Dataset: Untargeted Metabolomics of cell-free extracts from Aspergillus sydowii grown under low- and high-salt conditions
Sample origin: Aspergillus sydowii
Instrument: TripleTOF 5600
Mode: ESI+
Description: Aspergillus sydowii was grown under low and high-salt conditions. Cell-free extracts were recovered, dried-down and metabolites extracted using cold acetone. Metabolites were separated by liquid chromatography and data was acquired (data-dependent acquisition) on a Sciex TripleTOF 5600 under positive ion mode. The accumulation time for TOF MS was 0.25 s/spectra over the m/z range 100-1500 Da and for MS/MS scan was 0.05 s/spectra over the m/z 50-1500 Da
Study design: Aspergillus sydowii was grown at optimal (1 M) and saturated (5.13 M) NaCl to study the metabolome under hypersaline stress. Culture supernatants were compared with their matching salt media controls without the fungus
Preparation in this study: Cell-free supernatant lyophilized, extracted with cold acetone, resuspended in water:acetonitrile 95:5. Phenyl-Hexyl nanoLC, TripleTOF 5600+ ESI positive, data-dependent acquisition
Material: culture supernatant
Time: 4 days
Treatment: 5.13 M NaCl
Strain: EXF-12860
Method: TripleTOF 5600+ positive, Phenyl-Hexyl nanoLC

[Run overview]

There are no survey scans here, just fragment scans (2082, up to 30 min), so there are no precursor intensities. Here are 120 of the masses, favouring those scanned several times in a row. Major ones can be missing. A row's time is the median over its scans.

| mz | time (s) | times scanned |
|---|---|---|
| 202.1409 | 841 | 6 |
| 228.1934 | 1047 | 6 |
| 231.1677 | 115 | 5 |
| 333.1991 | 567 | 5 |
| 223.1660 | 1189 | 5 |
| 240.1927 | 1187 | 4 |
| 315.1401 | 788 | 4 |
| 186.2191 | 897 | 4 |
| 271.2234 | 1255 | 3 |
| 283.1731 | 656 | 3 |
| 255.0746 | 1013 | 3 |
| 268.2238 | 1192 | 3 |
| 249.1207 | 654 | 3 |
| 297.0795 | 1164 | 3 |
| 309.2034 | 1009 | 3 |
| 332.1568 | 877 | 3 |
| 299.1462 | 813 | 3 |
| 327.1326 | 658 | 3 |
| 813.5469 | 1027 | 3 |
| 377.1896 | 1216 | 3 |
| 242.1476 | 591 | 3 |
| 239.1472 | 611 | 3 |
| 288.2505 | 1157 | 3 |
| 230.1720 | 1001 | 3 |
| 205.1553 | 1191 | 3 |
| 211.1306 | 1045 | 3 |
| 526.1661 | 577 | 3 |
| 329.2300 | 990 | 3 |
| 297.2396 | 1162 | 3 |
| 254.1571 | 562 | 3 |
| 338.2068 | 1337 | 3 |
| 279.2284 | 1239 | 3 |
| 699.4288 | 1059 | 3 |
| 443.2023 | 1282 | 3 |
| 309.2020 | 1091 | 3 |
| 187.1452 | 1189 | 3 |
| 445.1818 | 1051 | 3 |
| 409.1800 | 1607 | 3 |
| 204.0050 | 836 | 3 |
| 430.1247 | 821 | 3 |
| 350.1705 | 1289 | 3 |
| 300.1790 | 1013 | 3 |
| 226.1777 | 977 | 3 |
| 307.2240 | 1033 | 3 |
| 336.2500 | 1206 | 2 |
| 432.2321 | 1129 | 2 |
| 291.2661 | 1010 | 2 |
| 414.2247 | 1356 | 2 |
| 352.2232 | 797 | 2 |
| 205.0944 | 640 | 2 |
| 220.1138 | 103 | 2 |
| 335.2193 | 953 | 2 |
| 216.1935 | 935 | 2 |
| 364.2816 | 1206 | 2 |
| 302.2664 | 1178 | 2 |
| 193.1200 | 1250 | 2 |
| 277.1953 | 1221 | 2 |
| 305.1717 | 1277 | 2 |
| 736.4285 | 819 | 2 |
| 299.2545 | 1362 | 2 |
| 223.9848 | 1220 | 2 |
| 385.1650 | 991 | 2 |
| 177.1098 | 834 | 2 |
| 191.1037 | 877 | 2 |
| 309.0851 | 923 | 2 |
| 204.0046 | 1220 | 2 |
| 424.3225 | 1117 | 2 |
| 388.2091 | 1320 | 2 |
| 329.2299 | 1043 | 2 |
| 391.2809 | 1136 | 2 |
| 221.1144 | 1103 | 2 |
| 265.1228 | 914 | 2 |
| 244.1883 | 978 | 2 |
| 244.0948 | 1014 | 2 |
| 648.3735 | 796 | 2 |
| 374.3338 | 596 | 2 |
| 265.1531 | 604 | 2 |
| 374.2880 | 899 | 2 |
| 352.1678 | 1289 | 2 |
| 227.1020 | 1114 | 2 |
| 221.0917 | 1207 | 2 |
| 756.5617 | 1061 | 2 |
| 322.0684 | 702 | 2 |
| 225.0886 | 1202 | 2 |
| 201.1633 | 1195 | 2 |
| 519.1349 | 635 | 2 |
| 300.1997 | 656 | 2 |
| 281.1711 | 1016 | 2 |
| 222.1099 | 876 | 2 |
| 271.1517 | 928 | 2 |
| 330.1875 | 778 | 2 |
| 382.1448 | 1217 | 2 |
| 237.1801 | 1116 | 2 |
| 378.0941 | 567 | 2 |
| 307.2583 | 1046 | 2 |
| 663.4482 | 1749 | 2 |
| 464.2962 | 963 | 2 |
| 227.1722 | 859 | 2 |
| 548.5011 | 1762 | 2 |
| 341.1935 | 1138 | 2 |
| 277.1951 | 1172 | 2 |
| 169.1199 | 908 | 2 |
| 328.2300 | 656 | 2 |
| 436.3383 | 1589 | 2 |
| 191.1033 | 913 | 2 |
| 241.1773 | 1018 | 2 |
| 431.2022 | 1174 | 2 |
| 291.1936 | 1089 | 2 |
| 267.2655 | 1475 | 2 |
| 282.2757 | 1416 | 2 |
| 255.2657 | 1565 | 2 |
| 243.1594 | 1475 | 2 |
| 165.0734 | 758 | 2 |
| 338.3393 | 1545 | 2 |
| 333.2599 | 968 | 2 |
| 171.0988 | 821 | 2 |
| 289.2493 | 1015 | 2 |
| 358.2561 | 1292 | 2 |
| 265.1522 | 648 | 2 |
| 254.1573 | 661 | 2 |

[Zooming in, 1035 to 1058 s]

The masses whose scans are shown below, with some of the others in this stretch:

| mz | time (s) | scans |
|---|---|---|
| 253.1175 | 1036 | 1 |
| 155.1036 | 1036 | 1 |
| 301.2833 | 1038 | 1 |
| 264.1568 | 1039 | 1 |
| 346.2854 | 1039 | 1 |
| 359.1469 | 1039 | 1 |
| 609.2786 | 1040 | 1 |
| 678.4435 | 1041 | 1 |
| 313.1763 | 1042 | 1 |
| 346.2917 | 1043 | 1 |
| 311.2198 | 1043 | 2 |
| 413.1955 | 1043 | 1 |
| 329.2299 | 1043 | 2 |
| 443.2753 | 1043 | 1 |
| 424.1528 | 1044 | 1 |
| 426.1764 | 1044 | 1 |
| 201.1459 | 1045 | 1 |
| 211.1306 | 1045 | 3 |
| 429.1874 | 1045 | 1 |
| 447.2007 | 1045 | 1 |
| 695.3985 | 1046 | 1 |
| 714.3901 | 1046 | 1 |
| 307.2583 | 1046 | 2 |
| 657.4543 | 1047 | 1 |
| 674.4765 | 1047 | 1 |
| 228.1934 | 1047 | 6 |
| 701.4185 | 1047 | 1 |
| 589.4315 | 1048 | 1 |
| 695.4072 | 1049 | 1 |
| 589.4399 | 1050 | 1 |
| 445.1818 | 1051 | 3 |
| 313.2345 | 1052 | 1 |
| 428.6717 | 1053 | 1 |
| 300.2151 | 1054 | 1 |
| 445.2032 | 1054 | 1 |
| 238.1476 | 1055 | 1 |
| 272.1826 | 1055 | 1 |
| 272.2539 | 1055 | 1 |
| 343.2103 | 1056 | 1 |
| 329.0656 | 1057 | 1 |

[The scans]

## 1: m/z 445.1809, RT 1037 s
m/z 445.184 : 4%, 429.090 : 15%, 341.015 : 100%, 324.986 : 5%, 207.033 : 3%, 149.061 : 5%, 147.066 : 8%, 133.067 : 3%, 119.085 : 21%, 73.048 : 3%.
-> Likely siloxane background ion.

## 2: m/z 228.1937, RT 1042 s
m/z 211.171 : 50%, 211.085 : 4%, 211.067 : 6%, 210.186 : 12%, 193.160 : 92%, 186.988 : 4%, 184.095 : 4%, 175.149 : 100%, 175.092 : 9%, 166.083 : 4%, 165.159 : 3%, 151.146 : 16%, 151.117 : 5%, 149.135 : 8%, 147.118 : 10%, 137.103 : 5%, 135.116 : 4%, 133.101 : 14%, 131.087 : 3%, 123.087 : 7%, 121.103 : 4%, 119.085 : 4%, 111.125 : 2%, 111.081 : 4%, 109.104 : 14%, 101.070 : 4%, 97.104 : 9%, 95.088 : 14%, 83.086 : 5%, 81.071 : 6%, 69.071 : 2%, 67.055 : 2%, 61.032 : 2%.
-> Unknown.

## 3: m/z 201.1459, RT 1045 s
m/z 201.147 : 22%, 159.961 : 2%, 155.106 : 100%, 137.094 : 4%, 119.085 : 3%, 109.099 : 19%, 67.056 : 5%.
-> Precursor loses C2H6O to 155.106. Formula candidates: C11H21O3+ 0.51. The first would be C11H20O3 as [M+H]+.

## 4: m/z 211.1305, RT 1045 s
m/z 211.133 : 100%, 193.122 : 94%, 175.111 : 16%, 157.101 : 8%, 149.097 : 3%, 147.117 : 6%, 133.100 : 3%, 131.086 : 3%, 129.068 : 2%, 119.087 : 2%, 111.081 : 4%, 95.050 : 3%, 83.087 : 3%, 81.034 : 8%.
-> The ion is C12H19O3+.
Assigned peaks: 81.034: C5H5O+; 111.081: C7H11O+; 147.117: C11H15+ (CH2O2 + H2O lost); 157.101: C12H13+ (3 H2O lost); 175.111: C12H15O+ (2 H2O lost); 193.122: C12H17O2+ (H2O lost); 211.133: C12H19O3+ precursor

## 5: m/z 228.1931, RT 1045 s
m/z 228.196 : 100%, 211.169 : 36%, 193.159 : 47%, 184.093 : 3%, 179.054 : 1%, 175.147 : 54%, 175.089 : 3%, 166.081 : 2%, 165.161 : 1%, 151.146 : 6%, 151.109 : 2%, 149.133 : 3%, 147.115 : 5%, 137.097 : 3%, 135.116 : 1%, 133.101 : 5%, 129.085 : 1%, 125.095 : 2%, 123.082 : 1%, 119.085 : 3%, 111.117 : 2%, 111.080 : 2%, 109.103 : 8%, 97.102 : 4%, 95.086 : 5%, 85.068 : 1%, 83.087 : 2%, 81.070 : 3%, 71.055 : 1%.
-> The ion is C13H26NO2+. Likely class: Fatty Acyls.
Assigned peaks: 81.070: C6H9+; 95.086: C7H11+; 97.102: C7H13+; 119.085: C9H11+; 133.101: C10H13+; 147.115: C11H15+; 149.133: C11H17+; 175.147: C13H19+ (2 H2O + NH3 lost); 193.159: C13H21O+ (H2O + NH3 lost); 211.169: C13H23O2+ (NH3 lost); 228.196: C13H26NO2+ precursor

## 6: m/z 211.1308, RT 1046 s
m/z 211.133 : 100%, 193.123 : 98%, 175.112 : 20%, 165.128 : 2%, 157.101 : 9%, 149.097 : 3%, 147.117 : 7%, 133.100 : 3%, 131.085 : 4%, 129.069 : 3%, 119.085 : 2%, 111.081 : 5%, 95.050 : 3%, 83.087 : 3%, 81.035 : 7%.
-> The ion is C12H19O3+.
Assigned peaks: 111.081: C7H11O+; 147.117: C11H15+ (CH2O2 + H2O lost); 157.101: C12H13+ (3 H2O lost); 175.112: C12H15O+ (2 H2O lost); 193.123: C12H17O2+ (H2O lost); 211.133: C12H19O3+ precursor

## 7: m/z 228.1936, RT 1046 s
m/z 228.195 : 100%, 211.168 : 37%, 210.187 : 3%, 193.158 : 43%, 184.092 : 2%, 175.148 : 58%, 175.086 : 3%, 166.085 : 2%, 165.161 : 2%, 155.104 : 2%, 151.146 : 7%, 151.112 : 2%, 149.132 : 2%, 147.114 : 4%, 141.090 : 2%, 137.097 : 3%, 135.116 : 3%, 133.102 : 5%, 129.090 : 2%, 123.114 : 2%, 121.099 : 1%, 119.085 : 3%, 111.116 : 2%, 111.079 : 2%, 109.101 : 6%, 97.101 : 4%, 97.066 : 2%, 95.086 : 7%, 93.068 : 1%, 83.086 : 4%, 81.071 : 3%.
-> The ion is C13H26NO2+.
Assigned peaks: 83.086: C6H11+; 95.086: C7H11+; 97.101: C7H13+; 109.101: C8H13+; 111.079: C7H11O+; 119.085: C9H11+; 133.102: C10H13+; 135.116: C10H15+; 151.112: C10H15O+; 175.148: C13H19+ (2 H2O + NH3 lost); 193.158: C13H21O+ (H2O + NH3 lost); 211.168: C13H23O2+ (NH3 lost); 228.195: C13H26NO2+ precursor

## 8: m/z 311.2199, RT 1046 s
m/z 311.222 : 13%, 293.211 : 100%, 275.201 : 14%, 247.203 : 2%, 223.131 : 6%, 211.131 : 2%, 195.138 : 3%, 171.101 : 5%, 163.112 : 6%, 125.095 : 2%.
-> The ion is C18H31O4+.
Assigned peaks: 163.112: C11H15O+; 171.101: C9H15O3+; 275.201: C18H27O2+ (2 H2O lost); 293.211: C18H29O3+ (H2O lost); 311.222: C18H31O4+ precursor

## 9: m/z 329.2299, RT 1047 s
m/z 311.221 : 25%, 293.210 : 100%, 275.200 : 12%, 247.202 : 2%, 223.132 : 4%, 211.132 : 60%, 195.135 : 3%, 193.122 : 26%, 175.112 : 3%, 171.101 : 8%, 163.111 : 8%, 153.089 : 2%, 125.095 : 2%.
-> Ion C18H33O5+, likely [M+H]+ of C18H32O5; structure open.
Assigned peaks: 163.111: C11H15O+; 171.101: C9H15O3+; 211.132: C12H19O3+; 275.200: C18H27O2+ (3 H2O lost); 293.210: C18H29O3+ (2 H2O lost); 311.221: C18H31O4+ (H2O lost)

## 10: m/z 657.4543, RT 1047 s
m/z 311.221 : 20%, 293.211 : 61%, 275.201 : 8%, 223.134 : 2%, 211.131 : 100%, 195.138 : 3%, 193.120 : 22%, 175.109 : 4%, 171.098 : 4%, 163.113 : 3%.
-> Elutes with scan 9, and the two masses fit one molecule, C18H32O5, as [M+H]+ there and [2M+H]+ here. The ion is then C36H65O10+.
Assigned peaks: 211.131: C12H19O3+; 275.201: C18H27O2+; 293.211: C18H29O3+; 311.221: C18H31O4+

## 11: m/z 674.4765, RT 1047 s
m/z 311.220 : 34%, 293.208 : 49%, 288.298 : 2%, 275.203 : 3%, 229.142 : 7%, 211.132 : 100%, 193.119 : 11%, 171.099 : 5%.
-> Elutes with scan 9, and the two masses fit one molecule, C18H32O5, as [M+H]+ there and [2M+NH4]+ here. That would make the ion C36H68NO10+.
Assigned peaks: 211.132: C12H19O3+; 229.142: C12H21O4+; 311.220: C18H31O4+

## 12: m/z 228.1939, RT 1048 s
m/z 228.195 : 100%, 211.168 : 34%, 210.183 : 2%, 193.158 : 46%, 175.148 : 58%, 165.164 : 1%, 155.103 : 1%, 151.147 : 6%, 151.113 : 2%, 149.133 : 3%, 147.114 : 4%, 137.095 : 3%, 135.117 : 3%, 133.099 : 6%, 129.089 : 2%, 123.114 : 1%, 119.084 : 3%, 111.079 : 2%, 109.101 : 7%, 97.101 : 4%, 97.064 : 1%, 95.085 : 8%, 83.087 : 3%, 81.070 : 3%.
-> The ion is C13H26NO2+.
Assigned peaks: 81.070: C6H9+; 95.085: C7H11+; 97.101: C7H13+; 109.101: C8H13+; 135.117: C10H15+; 149.133: C11H17+; 151.147: C11H19+ (C2H7NO2 lost); 175.148: C13H19+ (2 H2O + NH3 lost); 193.158: C13H21O+ (H2O + NH3 lost); 211.168: C13H23O2+ (NH3 lost); 228.195: C13H26NO2+ precursor

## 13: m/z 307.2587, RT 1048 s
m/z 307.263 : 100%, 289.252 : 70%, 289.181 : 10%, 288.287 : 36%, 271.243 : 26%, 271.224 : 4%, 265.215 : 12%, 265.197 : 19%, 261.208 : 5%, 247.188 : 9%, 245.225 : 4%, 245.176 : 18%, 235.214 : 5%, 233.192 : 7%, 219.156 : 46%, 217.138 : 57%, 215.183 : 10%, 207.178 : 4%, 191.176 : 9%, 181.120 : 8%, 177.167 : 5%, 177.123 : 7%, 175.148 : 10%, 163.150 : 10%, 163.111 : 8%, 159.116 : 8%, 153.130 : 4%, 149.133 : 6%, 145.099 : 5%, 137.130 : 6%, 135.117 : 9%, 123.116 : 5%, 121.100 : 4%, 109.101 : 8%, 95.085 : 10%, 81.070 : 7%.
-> Tentative composition C20H35O2+. A better scan would help confirm this.

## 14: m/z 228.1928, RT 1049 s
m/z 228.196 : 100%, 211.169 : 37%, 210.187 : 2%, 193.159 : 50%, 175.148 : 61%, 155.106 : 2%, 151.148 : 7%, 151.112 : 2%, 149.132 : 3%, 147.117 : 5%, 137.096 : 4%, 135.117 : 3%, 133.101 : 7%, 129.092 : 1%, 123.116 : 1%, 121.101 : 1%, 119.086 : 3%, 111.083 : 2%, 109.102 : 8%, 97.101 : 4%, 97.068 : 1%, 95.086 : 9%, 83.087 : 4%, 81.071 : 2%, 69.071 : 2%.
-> The ion is C13H26NO2+. Likely class: Fatty Acyls.
Assigned peaks: 95.086: C7H11+; 97.101: C7H13+; 109.102: C8H13+; 119.086: C9H11+; 133.101: C10H13+; 135.117: C10H15+; 147.117: C11H15+; 149.132: C11H17+; 151.148: C11H19+ (C2H7NO2 lost); 175.148: C13H19+ (2 H2O + NH3 lost); 193.159: C13H21O+ (H2O + NH3 lost); 211.169: C13H23O2+ (NH3 lost); 228.196: C13H26NO2+ precursor

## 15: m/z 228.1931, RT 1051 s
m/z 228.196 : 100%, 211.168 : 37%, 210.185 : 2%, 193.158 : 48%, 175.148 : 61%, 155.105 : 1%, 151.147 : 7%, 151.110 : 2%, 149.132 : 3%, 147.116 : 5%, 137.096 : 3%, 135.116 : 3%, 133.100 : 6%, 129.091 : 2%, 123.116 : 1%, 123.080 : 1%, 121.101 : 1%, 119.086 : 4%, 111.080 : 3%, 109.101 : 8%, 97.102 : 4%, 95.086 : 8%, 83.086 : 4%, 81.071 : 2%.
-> The ion is C13H26NO2+. Likely class: Fatty Acyls.
Assigned peaks: 81.071: C6H9+; 83.086: C6H11+; 95.086: C7H11+; 97.102: C7H13+; 109.101: C8H13+; 111.080: C7H11O+; 119.086: C9H11+; 133.100: C10H13+; 135.116: C10H15+; 147.116: C11H15+; 149.132: C11H17+; 151.147: C11H19+ (C2H7NO2 lost); 175.148: C13H19+ (2 H2O + NH3 lost); 193.158: C13H21O+ (H2O + NH3 lost); 211.168: C13H23O2+ (NH3 lost); 228.196: C13H26NO2+ precursor

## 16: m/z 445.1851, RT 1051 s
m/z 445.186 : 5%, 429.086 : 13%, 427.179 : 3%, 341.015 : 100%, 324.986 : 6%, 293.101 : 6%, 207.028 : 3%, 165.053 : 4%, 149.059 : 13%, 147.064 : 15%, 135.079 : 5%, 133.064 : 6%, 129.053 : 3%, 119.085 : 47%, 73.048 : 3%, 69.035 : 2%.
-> Likely siloxane background ion.

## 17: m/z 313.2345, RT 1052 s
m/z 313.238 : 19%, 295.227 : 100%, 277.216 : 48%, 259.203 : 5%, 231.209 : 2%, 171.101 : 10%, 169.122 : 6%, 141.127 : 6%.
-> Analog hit: FA 18:3;O | [M+H]+ | delta +18.0106 | +H2O. (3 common, 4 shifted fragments) That gives C18H33O4+. Reads as water added: a hydrated form, or a less dehydrated ion of the same compound. The scaffold is a hypothesis.
Assigned peaks: 169.122: C10H17O2+; 231.209: C17H27+; 277.216: C18H29O2+ (2 H2O lost); 295.227: C18H31O3+ (H2O lost); 313.238: C18H33O4+ precursor

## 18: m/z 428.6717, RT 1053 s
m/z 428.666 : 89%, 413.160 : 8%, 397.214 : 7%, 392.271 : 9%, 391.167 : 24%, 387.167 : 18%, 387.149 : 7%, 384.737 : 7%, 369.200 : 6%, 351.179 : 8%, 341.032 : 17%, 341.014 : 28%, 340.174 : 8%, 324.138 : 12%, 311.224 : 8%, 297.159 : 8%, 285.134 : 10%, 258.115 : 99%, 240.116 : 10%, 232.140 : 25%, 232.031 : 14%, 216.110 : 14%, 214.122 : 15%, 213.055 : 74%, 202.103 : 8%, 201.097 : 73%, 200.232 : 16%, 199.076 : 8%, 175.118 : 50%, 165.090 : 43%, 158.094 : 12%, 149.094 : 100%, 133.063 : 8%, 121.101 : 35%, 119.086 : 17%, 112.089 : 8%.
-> Low-mass fragments fit 121.101 C9H13+, 119.086 C9H11+.

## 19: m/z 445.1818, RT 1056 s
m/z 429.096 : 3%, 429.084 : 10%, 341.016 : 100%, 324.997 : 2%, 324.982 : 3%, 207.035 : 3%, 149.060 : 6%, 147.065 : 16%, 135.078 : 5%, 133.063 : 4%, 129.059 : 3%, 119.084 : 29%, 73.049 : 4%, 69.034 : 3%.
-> Likely siloxane background ion.

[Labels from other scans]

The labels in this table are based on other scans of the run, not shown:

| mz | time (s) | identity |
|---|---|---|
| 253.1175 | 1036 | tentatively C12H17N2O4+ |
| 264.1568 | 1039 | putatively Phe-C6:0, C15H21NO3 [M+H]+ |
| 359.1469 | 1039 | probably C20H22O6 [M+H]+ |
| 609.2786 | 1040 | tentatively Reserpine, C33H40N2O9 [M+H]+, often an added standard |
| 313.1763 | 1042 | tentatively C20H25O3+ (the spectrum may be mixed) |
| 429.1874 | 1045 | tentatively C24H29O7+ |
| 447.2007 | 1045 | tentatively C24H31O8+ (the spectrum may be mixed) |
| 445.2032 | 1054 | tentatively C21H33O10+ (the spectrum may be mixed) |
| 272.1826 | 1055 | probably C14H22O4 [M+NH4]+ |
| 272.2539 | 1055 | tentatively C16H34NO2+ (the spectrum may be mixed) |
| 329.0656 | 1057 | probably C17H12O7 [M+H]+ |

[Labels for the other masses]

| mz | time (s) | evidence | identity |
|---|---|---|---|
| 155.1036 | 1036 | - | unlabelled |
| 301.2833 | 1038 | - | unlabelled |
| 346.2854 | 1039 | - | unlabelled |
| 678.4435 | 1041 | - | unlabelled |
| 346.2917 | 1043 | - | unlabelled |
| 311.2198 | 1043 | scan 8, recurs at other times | C18H31O4+ (perhaps background, or a peak's tail) |
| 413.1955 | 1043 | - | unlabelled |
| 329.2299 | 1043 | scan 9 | probably C18H32O5 [M+H]+ |
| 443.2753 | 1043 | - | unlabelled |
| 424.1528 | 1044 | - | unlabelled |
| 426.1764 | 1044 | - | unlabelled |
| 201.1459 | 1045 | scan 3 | unlabelled |
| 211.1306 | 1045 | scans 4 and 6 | C12H19O3+ |
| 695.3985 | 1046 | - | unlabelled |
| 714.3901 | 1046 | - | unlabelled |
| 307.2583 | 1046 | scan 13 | tentatively C20H35O2+ |
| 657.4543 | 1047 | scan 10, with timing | probably [2M+H]+ of the molecule that gives 329.2299 (C18H32O5) |
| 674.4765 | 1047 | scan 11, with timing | probably [2M+NH4]+ of the molecule that gives 329.2299 (C18H32O5) |
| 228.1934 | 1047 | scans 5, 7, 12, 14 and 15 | C13H26NO2+ |
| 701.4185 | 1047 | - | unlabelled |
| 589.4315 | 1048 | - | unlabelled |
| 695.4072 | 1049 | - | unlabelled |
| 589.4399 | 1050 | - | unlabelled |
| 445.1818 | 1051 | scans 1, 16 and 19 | probably a siloxane background ion |
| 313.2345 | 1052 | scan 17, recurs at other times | C18H33O4+ (perhaps background, or a peak's tail) |
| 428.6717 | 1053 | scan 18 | unlabelled |
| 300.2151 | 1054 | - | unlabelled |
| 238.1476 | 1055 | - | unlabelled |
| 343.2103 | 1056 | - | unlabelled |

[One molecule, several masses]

- At 1043 s, 3 masses probably come from one molecule, C18H32O5: 329.2299 [M+H]+, 657.4543 [2M+H]+ and 674.4765 [2M+NH4]+.